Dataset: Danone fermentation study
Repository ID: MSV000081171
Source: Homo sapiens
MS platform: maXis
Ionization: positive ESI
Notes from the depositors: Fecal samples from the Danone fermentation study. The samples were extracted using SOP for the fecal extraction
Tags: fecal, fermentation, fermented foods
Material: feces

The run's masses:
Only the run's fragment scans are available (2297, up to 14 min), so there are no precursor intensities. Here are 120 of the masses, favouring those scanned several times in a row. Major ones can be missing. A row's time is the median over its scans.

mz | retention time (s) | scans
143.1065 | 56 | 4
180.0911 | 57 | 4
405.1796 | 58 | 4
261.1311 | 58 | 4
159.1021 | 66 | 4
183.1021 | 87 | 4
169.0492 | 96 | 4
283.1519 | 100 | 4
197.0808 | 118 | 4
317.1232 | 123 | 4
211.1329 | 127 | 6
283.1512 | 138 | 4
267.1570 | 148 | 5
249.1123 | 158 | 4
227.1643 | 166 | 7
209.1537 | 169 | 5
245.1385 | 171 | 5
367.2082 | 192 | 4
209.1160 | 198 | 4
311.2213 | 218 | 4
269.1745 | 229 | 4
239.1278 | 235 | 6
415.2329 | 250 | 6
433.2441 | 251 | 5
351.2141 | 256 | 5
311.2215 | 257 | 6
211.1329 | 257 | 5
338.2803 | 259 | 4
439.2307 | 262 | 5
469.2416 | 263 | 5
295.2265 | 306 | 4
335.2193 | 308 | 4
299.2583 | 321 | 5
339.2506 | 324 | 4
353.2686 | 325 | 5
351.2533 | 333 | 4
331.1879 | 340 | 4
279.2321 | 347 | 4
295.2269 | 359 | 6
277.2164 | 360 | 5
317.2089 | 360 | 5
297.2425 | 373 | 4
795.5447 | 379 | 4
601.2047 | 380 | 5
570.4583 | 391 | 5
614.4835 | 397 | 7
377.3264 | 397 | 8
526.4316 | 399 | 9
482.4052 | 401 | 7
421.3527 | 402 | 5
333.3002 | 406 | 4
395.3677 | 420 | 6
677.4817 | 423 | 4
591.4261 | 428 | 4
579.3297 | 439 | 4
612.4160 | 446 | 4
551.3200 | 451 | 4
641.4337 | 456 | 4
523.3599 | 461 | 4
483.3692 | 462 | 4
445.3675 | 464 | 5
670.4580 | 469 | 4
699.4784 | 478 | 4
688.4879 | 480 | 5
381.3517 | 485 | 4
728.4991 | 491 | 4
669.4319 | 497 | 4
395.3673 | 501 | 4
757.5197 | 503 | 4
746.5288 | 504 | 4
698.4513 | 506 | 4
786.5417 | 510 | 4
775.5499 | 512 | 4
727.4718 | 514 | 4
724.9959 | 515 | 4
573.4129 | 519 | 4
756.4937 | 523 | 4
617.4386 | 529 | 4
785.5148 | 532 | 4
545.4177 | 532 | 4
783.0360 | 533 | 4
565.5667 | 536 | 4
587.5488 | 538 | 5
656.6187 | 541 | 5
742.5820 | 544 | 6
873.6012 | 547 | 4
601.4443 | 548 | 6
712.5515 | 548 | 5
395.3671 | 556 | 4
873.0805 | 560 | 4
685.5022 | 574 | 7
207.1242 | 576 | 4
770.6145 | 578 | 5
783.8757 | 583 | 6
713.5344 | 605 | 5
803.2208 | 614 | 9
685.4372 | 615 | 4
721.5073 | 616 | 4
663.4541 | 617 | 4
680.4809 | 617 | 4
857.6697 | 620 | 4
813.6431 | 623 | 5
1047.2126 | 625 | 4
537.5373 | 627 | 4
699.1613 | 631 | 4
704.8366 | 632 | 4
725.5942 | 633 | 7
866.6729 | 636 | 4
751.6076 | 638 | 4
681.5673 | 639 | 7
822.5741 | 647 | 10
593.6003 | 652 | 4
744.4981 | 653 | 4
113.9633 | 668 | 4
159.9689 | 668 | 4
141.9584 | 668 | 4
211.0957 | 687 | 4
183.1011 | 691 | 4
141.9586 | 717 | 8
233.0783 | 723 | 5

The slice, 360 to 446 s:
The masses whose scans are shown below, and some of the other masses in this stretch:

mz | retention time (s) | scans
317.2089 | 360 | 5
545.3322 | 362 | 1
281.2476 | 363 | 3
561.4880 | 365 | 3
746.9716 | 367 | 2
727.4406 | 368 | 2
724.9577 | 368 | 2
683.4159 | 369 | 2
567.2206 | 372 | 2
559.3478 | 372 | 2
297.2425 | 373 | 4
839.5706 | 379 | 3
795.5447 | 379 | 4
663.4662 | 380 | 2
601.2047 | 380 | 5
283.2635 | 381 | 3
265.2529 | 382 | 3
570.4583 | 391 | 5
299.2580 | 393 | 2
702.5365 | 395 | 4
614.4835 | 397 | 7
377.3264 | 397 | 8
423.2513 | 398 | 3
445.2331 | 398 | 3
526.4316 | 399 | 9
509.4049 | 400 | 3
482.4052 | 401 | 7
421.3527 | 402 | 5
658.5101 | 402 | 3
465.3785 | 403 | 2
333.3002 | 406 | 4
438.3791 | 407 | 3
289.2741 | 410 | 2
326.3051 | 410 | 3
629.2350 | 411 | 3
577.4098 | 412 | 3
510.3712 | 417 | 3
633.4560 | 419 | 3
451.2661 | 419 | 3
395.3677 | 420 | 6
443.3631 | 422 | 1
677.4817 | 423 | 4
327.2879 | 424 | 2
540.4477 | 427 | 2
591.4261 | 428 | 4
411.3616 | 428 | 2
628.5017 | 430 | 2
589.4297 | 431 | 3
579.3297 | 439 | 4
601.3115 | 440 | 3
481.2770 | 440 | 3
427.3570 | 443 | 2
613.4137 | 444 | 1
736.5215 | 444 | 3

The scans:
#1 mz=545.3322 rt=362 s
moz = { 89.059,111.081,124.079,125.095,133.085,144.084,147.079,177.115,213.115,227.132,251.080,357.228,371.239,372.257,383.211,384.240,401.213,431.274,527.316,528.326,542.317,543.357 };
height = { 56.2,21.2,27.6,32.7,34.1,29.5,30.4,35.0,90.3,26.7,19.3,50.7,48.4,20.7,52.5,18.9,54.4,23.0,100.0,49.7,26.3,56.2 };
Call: Low-mass fragments fit 89.059 C4H9O2+.

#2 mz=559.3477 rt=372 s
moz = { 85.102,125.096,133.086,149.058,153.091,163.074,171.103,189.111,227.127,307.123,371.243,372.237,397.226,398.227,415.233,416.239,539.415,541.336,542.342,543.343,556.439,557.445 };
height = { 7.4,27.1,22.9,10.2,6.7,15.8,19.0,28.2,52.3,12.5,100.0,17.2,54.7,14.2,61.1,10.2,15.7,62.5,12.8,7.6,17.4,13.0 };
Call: Ion formula probably C29H51O10+.
Fragment ions: 85.102 = C6H13+; 125.096 = C8H13O+; 133.086 = C6H13O3+; 153.091 = C9H13O2+; 189.111 = C9H17O4+; 227.127 = C12H19O4+; 371.243 = C20H35O6+ (loss of C9H16O4); 415.233 = C21H35O8+ (loss of C8H16O2); 416.239 = C21H36O8+•; 541.336 = C29H49O9+ (loss of H2O)

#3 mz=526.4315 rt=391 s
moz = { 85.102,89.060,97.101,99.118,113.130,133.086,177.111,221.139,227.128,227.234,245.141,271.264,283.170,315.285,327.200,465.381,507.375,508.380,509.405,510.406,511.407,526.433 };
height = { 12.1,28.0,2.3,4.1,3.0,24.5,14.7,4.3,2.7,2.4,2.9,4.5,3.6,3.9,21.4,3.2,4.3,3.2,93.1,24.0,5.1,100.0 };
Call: Likely formula C27H56O8 ([M+NH4]+, ion C27H60NO8+). (p = 0.91). Likely class: Organooxygen compounds.
Possible structures for C27H56O8 [M+NH4]+ (probability): CCCCCCCCCCCCCOCCOCCOCCOCCOCCOCCOCCO, p=0.23; CC(C)CCCCCCCCCCOCCOCCOCCOCCOCCOCCOCCO, p=0.16; not listed, p=0.61
Fragment ions: 85.102 = C6H13+; 271.264 = C17H35O2+; 327.200 = C14H31O8+ (loss of C13H29N); 509.405 = C27H57O8+ (loss of NH3); 526.433 = C27H60NO8+ (precursor)

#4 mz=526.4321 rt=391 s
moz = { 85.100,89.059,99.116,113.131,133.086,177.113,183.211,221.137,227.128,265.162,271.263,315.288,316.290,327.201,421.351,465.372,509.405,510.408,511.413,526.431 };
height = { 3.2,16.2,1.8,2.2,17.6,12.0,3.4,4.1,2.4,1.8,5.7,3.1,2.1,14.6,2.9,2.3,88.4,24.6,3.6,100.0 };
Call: Likely formula C27H56O8 ([M+NH4]+, ion C27H60NO8+). (p = 0.91). Likely class: Organooxygen compounds.
Possible structures for C27H56O8 [M+NH4]+ (probability): CCCCCCCCCCCCCOCCOCCOCCOCCOCCOCCOCCO, p=0.23; CC(C)CCCCCCCCCCOCCOCCOCCOCCOCCOCCOCCO, p=0.16; not listed, p=0.61
Fragment ions: 271.263 = C17H35O2+; 327.201 = C14H31O8+ (loss of C13H29N); 509.405 = C27H57O8+ (loss of NH3); 526.431 = C27H60NO8+ (precursor)

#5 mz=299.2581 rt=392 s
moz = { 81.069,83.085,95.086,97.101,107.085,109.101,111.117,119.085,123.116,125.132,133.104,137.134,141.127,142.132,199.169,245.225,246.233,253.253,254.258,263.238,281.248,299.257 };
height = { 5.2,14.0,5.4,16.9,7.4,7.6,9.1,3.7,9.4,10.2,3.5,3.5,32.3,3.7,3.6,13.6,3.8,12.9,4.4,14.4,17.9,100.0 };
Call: Ion formula C18H35O3+; adduct and structure open. (p = 1.00).
Fragment ions: 81.069 = C6H9+; 83.085 = C6H11+; 95.086 = C7H11+; 97.101 = C7H13+; 107.085 = C8H11+; 109.101 = C8H13+ (loss of C10H22O3); 111.117 = C8H15+ (loss of C10H20O3); 119.085 = C9H11+; 125.132 = C9H17+ (loss of C9H18O3); 141.127 = C9H17O+ (loss of C9H18O2); 199.169 = C12H23O2+ (loss of C6H12O); 245.225 = C18H29+ (loss of 3 H2O); 246.233 = C18H30+•; 253.253 = C17H33O+ (loss of CH2O2); 281.248 = C18H33O2+ (loss of H2O); 299.257 = C18H35O3+ (precursor)

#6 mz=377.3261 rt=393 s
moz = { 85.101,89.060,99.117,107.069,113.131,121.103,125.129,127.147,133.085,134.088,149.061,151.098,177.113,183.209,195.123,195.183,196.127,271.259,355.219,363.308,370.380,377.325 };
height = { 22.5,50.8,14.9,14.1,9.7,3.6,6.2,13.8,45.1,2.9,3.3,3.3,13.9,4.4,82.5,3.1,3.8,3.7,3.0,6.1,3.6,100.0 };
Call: Likely formula C21H44O5 ([M+H]+, ion C21H45O5+). (p = 0.97). Likely class: Organooxygen compounds.
Possible structures for C21H44O5 [M+H]+ (probability): 2-[2-[2-(2-tridecoxyethoxy)ethoxy]ethoxy]ethanol, CCCCCCCCCCCCCOCCOCCOCCOCCO, p=0.43; 2-[2-[2-[2-(11-methyldodecoxy)ethoxy]ethoxy]ethoxy]ethanol, CC(C)CCCCCCCCCCOCCOCCOCCOCCO, p=0.05; not listed, p=0.52
Fragment ions: 85.101 = C6H13+; 99.117 = C7H15+; 127.147 = C9H19+; 195.123 = C8H19O5+ (loss of C13H26); 377.325 = C21H45O5+ (precursor)

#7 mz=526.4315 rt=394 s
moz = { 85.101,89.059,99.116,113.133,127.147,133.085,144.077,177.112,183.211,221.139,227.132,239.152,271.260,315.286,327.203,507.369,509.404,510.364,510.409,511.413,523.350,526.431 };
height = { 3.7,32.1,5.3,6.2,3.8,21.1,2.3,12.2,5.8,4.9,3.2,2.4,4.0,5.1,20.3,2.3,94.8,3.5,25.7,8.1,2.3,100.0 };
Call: Likely formula C27H56O8 ([M+NH4]+, ion C27H60NO8+). (p = 0.90). Likely class: Organooxygen compounds.
Possible structures for C27H56O8 [M+NH4]+ (probability): CCCCCCCCCCCCCOCCOCCOCCOCCOCCOCCOCCO, p=0.23; CC(C)CCCCCCCCCCOCCOCCOCCOCCOCCOCCOCCO, p=0.16; not listed, p=0.61
Fragment ions: 99.116 = C7H15+; 113.133 = C8H17+; 127.147 = C9H19+; 183.211 = C13H27+; 327.203 = C14H31O8+ (loss of C13H29N); 509.404 = C27H57O8+ (loss of NH3); 526.431 = C27H60NO8+ (precursor)

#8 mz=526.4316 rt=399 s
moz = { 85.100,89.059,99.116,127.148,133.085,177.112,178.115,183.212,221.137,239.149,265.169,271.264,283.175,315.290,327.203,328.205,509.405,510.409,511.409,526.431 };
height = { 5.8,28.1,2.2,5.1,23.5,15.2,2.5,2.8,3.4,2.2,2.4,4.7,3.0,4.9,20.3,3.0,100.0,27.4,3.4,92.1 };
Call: Likely formula C27H56O8 ([M+NH4]+, ion C27H60NO8+). (p = 0.92). Likely class: Organooxygen compounds.
Possible structures for C27H56O8 [M+NH4]+ (probability): CCCCCCCCCCCCCOCCOCCOCCOCCOCCOCCOCCO, p=0.23; CC(C)CCCCCCCCCCOCCOCCOCCOCCOCCOCCOCCO, p=0.16; not listed, p=0.61
Fragment ions: 85.100 = C6H13+; 127.148 = C9H19+; 271.264 = C17H35O2+; 327.203 = C14H31O8+ (loss of C13H29N); 509.405 = C27H57O8+ (loss of NH3); 526.431 = C27H60NO8+ (precursor)

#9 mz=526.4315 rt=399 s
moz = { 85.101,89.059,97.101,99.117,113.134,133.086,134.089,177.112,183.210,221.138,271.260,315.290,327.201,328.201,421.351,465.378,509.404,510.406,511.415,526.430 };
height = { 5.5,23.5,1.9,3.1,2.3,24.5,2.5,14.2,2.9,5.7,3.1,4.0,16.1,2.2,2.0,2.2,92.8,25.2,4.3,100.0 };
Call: Likely formula C27H56O8 ([M+NH4]+, ion C27H60NO8+). (p = 0.92). Likely class: Organooxygen compounds.
Possible structures for C27H56O8 [M+NH4]+ (probability): CCCCCCCCCCCCCOCCOCCOCCOCCOCCOCCOCCO, p=0.23; CC(C)CCCCCCCCCCOCCOCCOCCOCCOCCOCCOCCO, p=0.16; not listed, p=0.61
Fragment ions: 85.101 = C6H13+; 327.201 = C14H31O8+ (loss of C13H29N); 509.404 = C27H57O8+ (loss of NH3); 526.430 = C27H60NO8+ (precursor)

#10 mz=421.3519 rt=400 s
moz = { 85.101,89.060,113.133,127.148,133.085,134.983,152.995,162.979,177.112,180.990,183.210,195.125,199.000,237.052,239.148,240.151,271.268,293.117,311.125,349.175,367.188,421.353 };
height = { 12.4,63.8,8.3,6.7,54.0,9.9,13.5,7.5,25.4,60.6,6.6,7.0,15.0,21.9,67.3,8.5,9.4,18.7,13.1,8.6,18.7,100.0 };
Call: Likely formula C23H48O6 ([M+H]+, ion C23H49O6+). (p = 0.93). Likely class: Organooxygen compounds.
Possible structures for C23H48O6 [M+H]+ (probability): 2-[2-[2-[2-(2-tridecoxyethoxy)ethoxy]ethoxy]ethoxy]ethanol, CCCCCCCCCCCCCOCCOCCOCCOCCOCCO, p=0.26; not listed, p=0.74
Fragment ions: 85.101 = C6H13+; 113.133 = C8H17+; 127.148 = C9H19+; 183.210 = C13H27+; 239.148 = C10H23O6+ (loss of C13H26); 421.353 = C23H49O6+ (precursor)

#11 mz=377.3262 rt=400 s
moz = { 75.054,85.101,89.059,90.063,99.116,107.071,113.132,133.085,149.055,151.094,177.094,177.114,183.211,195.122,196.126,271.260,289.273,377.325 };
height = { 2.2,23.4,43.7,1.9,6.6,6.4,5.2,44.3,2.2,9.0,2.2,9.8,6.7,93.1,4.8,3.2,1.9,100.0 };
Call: Likely formula C21H44O5 ([M+H]+, ion C21H45O5+). (p = 0.97). Likely class: Organooxygen compounds.
Possible structures for C21H44O5 [M+H]+ (probability): 2-[2-[2-(2-tridecoxyethoxy)ethoxy]ethoxy]ethanol, CCCCCCCCCCCCCOCCOCCOCCOCCO, p=0.43; 2-[2-[2-[2-(11-methyldodecoxy)ethoxy]ethoxy]ethoxy]ethanol, CC(C)CCCCCCCCCCOCCOCCOCCOCCO, p=0.05; not listed, p=0.52
Fragment ions: 85.101 = C6H13+; 107.071 = C4H11O3+; 113.132 = C8H17+; 183.211 = C13H27+ (loss of C8H18O5); 195.122 = C8H19O5+ (loss of C13H26); 377.325 = C21H45O5+ (precursor)

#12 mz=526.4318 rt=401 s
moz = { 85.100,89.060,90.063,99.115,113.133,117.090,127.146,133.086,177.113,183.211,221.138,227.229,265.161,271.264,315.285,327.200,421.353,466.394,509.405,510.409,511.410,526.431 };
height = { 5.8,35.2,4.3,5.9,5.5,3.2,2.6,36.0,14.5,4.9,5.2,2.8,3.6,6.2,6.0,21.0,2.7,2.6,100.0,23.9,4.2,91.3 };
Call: Likely formula C27H56O8 ([M+NH4]+, ion C27H60NO8+). (p = 0.91). Likely class: Organooxygen compounds.
Possible structures for C27H56O8 [M+NH4]+ (probability): CCCCCCCCCCCCCOCCOCCOCCOCCOCCOCCOCCO, p=0.23; CC(C)CCCCCCCCCCOCCOCCOCCOCCOCCOCCOCCO, p=0.16; not listed, p=0.61
Fragment ions: 85.100 = C6H13+; 113.133 = C8H17+; 183.211 = C13H27+; 271.264 = C17H35O2+; 327.200 = C14H31O8+ (loss of C13H29N); 509.405 = C27H57O8+ (loss of NH3); 526.431 = C27H60NO8+ (precursor)

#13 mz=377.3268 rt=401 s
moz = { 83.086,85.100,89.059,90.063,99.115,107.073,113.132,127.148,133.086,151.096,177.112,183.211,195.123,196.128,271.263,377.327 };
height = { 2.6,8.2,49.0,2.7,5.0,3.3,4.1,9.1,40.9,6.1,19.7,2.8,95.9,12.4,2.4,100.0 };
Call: Likely formula C21H44O5 ([M+H]+, ion C21H45O5+). (p = 0.99). Likely class: Organooxygen compounds.
Possible structures for C21H44O5 [M+H]+ (probability): 2-[2-[2-(2-tridecoxyethoxy)ethoxy]ethoxy]ethanol, CCCCCCCCCCCCCOCCOCCOCCOCCO, p=0.43; 2-[2-[2-[2-(11-methyldodecoxy)ethoxy]ethoxy]ethoxy]ethanol, CC(C)CCCCCCCCCCOCCOCCOCCOCCO, p=0.05; not listed, p=0.52
Fragment ions: 113.132 = C8H17+; 127.148 = C9H19+; 151.096 = C6H15O4+; 195.123 = C8H19O5+ (loss of C13H26); 377.327 = C21H45O5+ (precursor)

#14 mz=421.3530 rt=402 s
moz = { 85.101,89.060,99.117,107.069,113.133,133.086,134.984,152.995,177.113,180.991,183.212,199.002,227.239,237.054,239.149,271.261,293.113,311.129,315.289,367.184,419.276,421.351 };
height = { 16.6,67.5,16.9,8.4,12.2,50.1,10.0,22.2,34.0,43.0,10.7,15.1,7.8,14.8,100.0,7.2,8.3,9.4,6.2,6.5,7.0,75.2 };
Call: Likely formula C23H48O6 ([M+H]+, ion C23H49O6+). (p = 0.91). Likely class: Organooxygen compounds.
Possible structures for C23H48O6 [M+H]+ (probability): 2-[2-[2-[2-(2-tridecoxyethoxy)ethoxy]ethoxy]ethoxy]ethanol, CCCCCCCCCCCCCOCCOCCOCCOCCOCCO, p=0.26; not listed, p=0.74
Fragment ions: 85.101 = C6H13+; 99.117 = C7H15+; 113.133 = C8H17+; 239.149 = C10H23O6+ (loss of C13H26); 315.289 = C19H39O3+ (loss of C4H10O3); 421.351 = C23H49O6+ (precursor)

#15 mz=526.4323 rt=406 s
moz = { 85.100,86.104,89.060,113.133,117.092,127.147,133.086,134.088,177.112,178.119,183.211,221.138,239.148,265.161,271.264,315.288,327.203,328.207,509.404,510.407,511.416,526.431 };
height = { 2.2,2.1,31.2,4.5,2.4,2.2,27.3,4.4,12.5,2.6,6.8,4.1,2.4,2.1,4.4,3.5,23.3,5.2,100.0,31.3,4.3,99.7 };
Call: Likely formula C27H56O8 ([M+NH4]+, ion C27H60NO8+). (p = 0.92). Likely class: Organooxygen compounds.
Possible structures for C27H56O8 [M+NH4]+ (probability): CCCCCCCCCCCCCOCCOCCOCCOCCOCCOCCOCCO, p=0.23; CC(C)CCCCCCCCCCOCCOCCOCCOCCOCCOCCOCCO, p=0.16; not listed, p=0.61
Fragment ions: 113.133 = C8H17+; 183.211 = C13H27+; 271.264 = C17H35O2+; 327.203 = C14H31O8+ (loss of C13H29N); 509.404 = C27H57O8+ (loss of NH3); 526.431 = C27H60NO8+ (precursor)

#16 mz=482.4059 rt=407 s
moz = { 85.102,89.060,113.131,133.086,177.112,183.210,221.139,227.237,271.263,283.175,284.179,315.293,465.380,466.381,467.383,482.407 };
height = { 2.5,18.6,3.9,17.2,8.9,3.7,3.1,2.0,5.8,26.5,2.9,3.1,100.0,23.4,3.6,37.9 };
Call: Likely formula C25H52O7 ([M+NH4]+, ion C25H56NO7+). (p = 0.90). Likely class: Organooxygen compounds.
Possible structures for C25H52O7 [M+NH4]+ (probability): CCCCCCCCCCCCCOCCOCCOCCOCCOCCOCCO, p=0.33; CC(C)CCCCCCCCCCOCCOCCOCCOCCOCCOCCO, p=0.15; not listed, p=0.52
Fragment ions: 283.175 = C12H27O7+ (loss of C13H29N); 465.380 = C25H53O7+ (loss of NH3); 482.407 = C25H56NO7+ (precursor)

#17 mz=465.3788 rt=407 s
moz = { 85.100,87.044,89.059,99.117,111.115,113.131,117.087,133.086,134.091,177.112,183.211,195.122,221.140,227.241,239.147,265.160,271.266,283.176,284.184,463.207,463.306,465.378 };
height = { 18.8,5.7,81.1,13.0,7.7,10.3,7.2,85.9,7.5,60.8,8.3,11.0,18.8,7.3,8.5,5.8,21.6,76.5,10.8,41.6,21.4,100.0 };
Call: Elutes with scan 16, and the two masses fit one molecule, C25H52O7, as [M+NH4]+ there and [M+H]+ here. So this ion is probably C25H53O7+.
Possible structures for C25H52O7 [M+H]+ (probability): CCCCCCCCCCCCCOCCOCCOCCOCCOCCOCCO, p=0.34; CC(C)CCCCCCCCCCOCCOCCOCCOCCOCCOCCO, p=0.13; not listed, p=0.53
Fragment ions: 85.100 = C6H13+; 87.044 = C4H7O2+; 99.117 = C7H15+; 183.211 = C13H27+; 195.122 = C8H19O5+; 283.176 = C12H27O7+ (loss of C13H26); 465.378 = C25H53O7+ (precursor)

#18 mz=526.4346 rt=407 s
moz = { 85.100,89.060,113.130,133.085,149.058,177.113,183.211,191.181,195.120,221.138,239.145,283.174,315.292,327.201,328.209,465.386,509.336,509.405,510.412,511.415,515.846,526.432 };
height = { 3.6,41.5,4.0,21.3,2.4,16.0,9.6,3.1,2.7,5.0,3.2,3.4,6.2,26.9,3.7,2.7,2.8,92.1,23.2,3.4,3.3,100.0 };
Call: Likely formula C27H56O8 ([M+NH4]+, ion C27H60NO8+). (p = 0.90). Likely class: Organooxygen compounds.
Possible structures for C27H56O8 [M+NH4]+ (probability): CCCCCCCCCCCCCOCCOCCOCCOCCOCCOCCOCCO, p=0.23; CC(C)CCCCCCCCCCOCCOCCOCCOCCOCCOCCOCCO, p=0.16; not listed, p=0.61
Fragment ions: 183.211 = C13H27+; 327.201 = C14H31O8+ (loss of C13H29N); 509.405 = C27H57O8+ (loss of NH3); 526.432 = C27H60NO8+ (precursor)

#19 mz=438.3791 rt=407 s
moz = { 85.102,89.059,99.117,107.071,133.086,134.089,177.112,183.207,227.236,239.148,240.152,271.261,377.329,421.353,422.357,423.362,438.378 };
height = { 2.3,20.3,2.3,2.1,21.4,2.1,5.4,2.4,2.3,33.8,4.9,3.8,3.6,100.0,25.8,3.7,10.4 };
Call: Likely formula C23H48O6 ([M+NH4]+, ion C23H52NO6+). (p = 0.97). Likely class: Organooxygen compounds.
Possible structures for C23H48O6 [M+NH4]+ (probability): 2-[2-[2-[2-(2-tridecoxyethoxy)ethoxy]ethoxy]ethoxy]ethanol, CCCCCCCCCCCCCOCCOCCOCCOCCOCCO, p=0.37; CCCCCCCCCCC(C)COCCOCCOCCOCCOCCO (in silico), p=0.03; not listed, p=0.60
Fragment ions: 239.148 = C10H23O6+ (loss of C13H29N); 421.353 = C23H49O6+ (loss of NH3); 438.378 = C23H52NO6+ (precursor)

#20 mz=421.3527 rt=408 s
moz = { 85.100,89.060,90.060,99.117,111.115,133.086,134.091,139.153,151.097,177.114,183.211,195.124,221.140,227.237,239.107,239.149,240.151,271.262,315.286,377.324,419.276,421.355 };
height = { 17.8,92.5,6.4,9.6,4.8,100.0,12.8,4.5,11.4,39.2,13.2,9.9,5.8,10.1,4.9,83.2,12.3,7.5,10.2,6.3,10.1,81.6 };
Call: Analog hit: Laureth-5 | CCCCCCCCCCCCOCCOCCOCCOCCOCCO | [M+H]+ | delta +14.0157 | +CH2. That gives C23H48O6 ([M+H]+). Suggests one more CH2 (methylated form or homolog). The scaffold is a hypothesis.
Fragment ions: 85.100 = C6H13+; 99.117 = C7H15+; 151.097 = C6H15O4+; 183.211 = C13H27+; 195.124 = C8H19O5+; 239.149 = C10H23O6+ (loss of C13H26); 421.355 = C23H49O6+ (precursor)

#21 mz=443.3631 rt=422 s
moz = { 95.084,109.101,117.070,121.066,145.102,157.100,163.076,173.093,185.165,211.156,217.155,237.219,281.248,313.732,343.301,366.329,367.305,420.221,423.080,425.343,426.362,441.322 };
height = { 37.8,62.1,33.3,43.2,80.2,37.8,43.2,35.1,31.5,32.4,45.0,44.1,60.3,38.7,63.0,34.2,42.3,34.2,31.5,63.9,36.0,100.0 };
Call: Low-mass fragments fit 145.102 C11H13+, 121.066 C8H9O+, 117.070 C9H9+, 109.101 C8H13+.

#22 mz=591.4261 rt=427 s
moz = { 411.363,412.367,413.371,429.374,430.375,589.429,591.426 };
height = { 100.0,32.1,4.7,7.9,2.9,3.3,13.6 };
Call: Likely formula C35H58O7 ([M+H]+, ion C35H59O7+). (p = 0.95).
Possible structures for C35H58O7 [M+H]+ (probability): CCC(CCC(C)C1CCC2C3C(=O)C=C4CC(OC5OC(CO)C(O)C(O)C5O)CCC4(C)C3CCC12C)C(C)C, p=0.47; not listed, p=0.53
Fragment ions: 411.363 = C29H47O+ (loss of C6H12O6); 429.374 = C29H49O2+ (loss of C6H10O5); 591.426 = C35H59O7+ (precursor)

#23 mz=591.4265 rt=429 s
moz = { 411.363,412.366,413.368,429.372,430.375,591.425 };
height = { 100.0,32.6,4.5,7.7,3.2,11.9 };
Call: Likely formula C35H58O7 ([M+H]+, ion C35H59O7+). (p = 0.95).
Possible structures for C35H58O7 [M+H]+ (probability): CCC(CCC(C)C1CCC2C3C(=O)C=C4CC(OC5OC(CO)C(O)C(O)C5O)CCC4(C)C3CCC12C)C(C)C, p=0.47; not listed, p=0.53
Fragment ions: 411.363 = C29H47O+ (loss of C6H12O6); 429.372 = C29H49O2+ (loss of C6H10O5); 591.425 = C35H59O7+ (precursor)

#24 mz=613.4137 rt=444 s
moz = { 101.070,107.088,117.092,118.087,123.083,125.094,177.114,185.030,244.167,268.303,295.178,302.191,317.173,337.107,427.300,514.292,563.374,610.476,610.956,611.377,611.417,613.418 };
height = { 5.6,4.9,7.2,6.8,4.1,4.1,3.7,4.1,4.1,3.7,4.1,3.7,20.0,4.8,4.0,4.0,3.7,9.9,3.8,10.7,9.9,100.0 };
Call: Low-mass fragments fit 117.092 C6H13O2+.

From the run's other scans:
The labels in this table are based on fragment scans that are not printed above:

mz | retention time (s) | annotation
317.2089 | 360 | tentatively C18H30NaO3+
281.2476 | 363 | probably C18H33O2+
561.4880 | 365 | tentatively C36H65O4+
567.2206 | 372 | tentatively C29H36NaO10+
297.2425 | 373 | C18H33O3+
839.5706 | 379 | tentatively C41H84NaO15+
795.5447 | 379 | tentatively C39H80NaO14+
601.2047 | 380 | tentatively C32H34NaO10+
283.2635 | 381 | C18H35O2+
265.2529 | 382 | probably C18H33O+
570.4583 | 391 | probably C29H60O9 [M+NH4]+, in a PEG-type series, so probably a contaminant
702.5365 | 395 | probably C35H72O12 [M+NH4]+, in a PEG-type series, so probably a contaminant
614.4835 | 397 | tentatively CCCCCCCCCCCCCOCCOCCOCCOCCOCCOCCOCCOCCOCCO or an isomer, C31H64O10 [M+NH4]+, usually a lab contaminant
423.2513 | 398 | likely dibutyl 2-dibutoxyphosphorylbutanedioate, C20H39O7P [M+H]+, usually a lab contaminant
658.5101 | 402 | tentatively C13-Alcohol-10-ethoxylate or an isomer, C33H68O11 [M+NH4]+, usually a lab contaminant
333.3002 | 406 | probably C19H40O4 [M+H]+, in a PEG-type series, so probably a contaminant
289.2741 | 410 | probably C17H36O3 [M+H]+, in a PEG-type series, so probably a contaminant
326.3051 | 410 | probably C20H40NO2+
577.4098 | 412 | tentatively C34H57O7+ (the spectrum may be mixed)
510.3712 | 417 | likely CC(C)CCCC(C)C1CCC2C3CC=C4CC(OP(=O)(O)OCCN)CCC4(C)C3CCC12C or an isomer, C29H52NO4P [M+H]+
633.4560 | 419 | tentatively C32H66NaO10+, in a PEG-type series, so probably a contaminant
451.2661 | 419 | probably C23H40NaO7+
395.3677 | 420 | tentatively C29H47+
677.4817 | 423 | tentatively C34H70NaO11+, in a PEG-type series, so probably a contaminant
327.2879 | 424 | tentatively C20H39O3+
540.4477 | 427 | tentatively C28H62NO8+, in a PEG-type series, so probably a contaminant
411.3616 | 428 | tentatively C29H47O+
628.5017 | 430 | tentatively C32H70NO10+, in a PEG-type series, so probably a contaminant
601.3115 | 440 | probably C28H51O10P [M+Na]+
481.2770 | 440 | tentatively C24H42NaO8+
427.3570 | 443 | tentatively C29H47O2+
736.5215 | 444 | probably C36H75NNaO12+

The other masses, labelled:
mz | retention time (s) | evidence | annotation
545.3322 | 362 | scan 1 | unknown
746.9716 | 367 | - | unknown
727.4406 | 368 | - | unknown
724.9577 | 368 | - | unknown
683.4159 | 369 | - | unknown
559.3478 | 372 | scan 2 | tentatively C29H51O10+
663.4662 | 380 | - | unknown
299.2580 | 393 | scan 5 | C18H35O3+
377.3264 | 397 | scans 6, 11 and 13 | probably C21H44O5 [M+H]+, in a PEG-type series, so probably a contaminant
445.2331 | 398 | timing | probably [M+Na]+ of the molecule that gives 423.2513 (likely dibutyl 2-dibutoxyphosphorylbutanedioate), usually a lab contaminant
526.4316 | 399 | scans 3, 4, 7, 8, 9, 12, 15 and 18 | probably C27H56O8 [M+NH4]+, in a PEG-type series, so probably a contaminant
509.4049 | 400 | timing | probably [M+H]+ of the molecule that gives 526.4316 (C27H56O8), in a PEG-type series, so probably a contaminant
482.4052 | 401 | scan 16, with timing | probably [M+NH4]+ of the molecule that gives 465.3785 (C25H52O7), in a PEG-type series, so probably a contaminant
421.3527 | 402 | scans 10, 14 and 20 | probably C23H48O6 [M+H]+, in a PEG-type series, so probably a contaminant
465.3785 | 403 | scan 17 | probably C25H52O7 [M+H]+, in a PEG-type series, so probably a contaminant
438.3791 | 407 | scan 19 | probably C23H48O6 [M+NH4]+, in a PEG-type series, so probably a contaminant
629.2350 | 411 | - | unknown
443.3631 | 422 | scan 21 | unknown
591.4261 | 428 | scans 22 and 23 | probably C35H58O7 [M+H]+
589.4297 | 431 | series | probably a PEG-type polymer or detergent, one of a series 44.026 Da apart in neutral mass
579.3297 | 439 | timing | probably [M+H]+ of the molecule that gives 601.3115 (C28H51O10P)
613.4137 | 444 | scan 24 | unknown

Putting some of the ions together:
- At 398 s, 2 masses probably come from one molecule, likely dibutyl 2-dibutoxyphosphorylbutanedioate (C20H39O7P), usually a lab contaminant: 423.2513 [M+H]+ and 445.2331 [M+Na]+.
- At 399 s, 2 masses probably come from one molecule, C27H56O8, in a PEG-type series, so probably a contaminant: 526.4316 [M+NH4]+ and 509.4049 [M+H]+.
- At 403 s, 2 masses probably come from one molecule, C25H52O7, in a PEG-type series, so probably a contaminant: 465.3785 [M+H]+ and 482.4052 [M+NH4]+.
- At 440 s, 2 masses probably come from one molecule, C28H51O10P: 601.3115 [M+Na]+ and 579.3297 [M+H]+.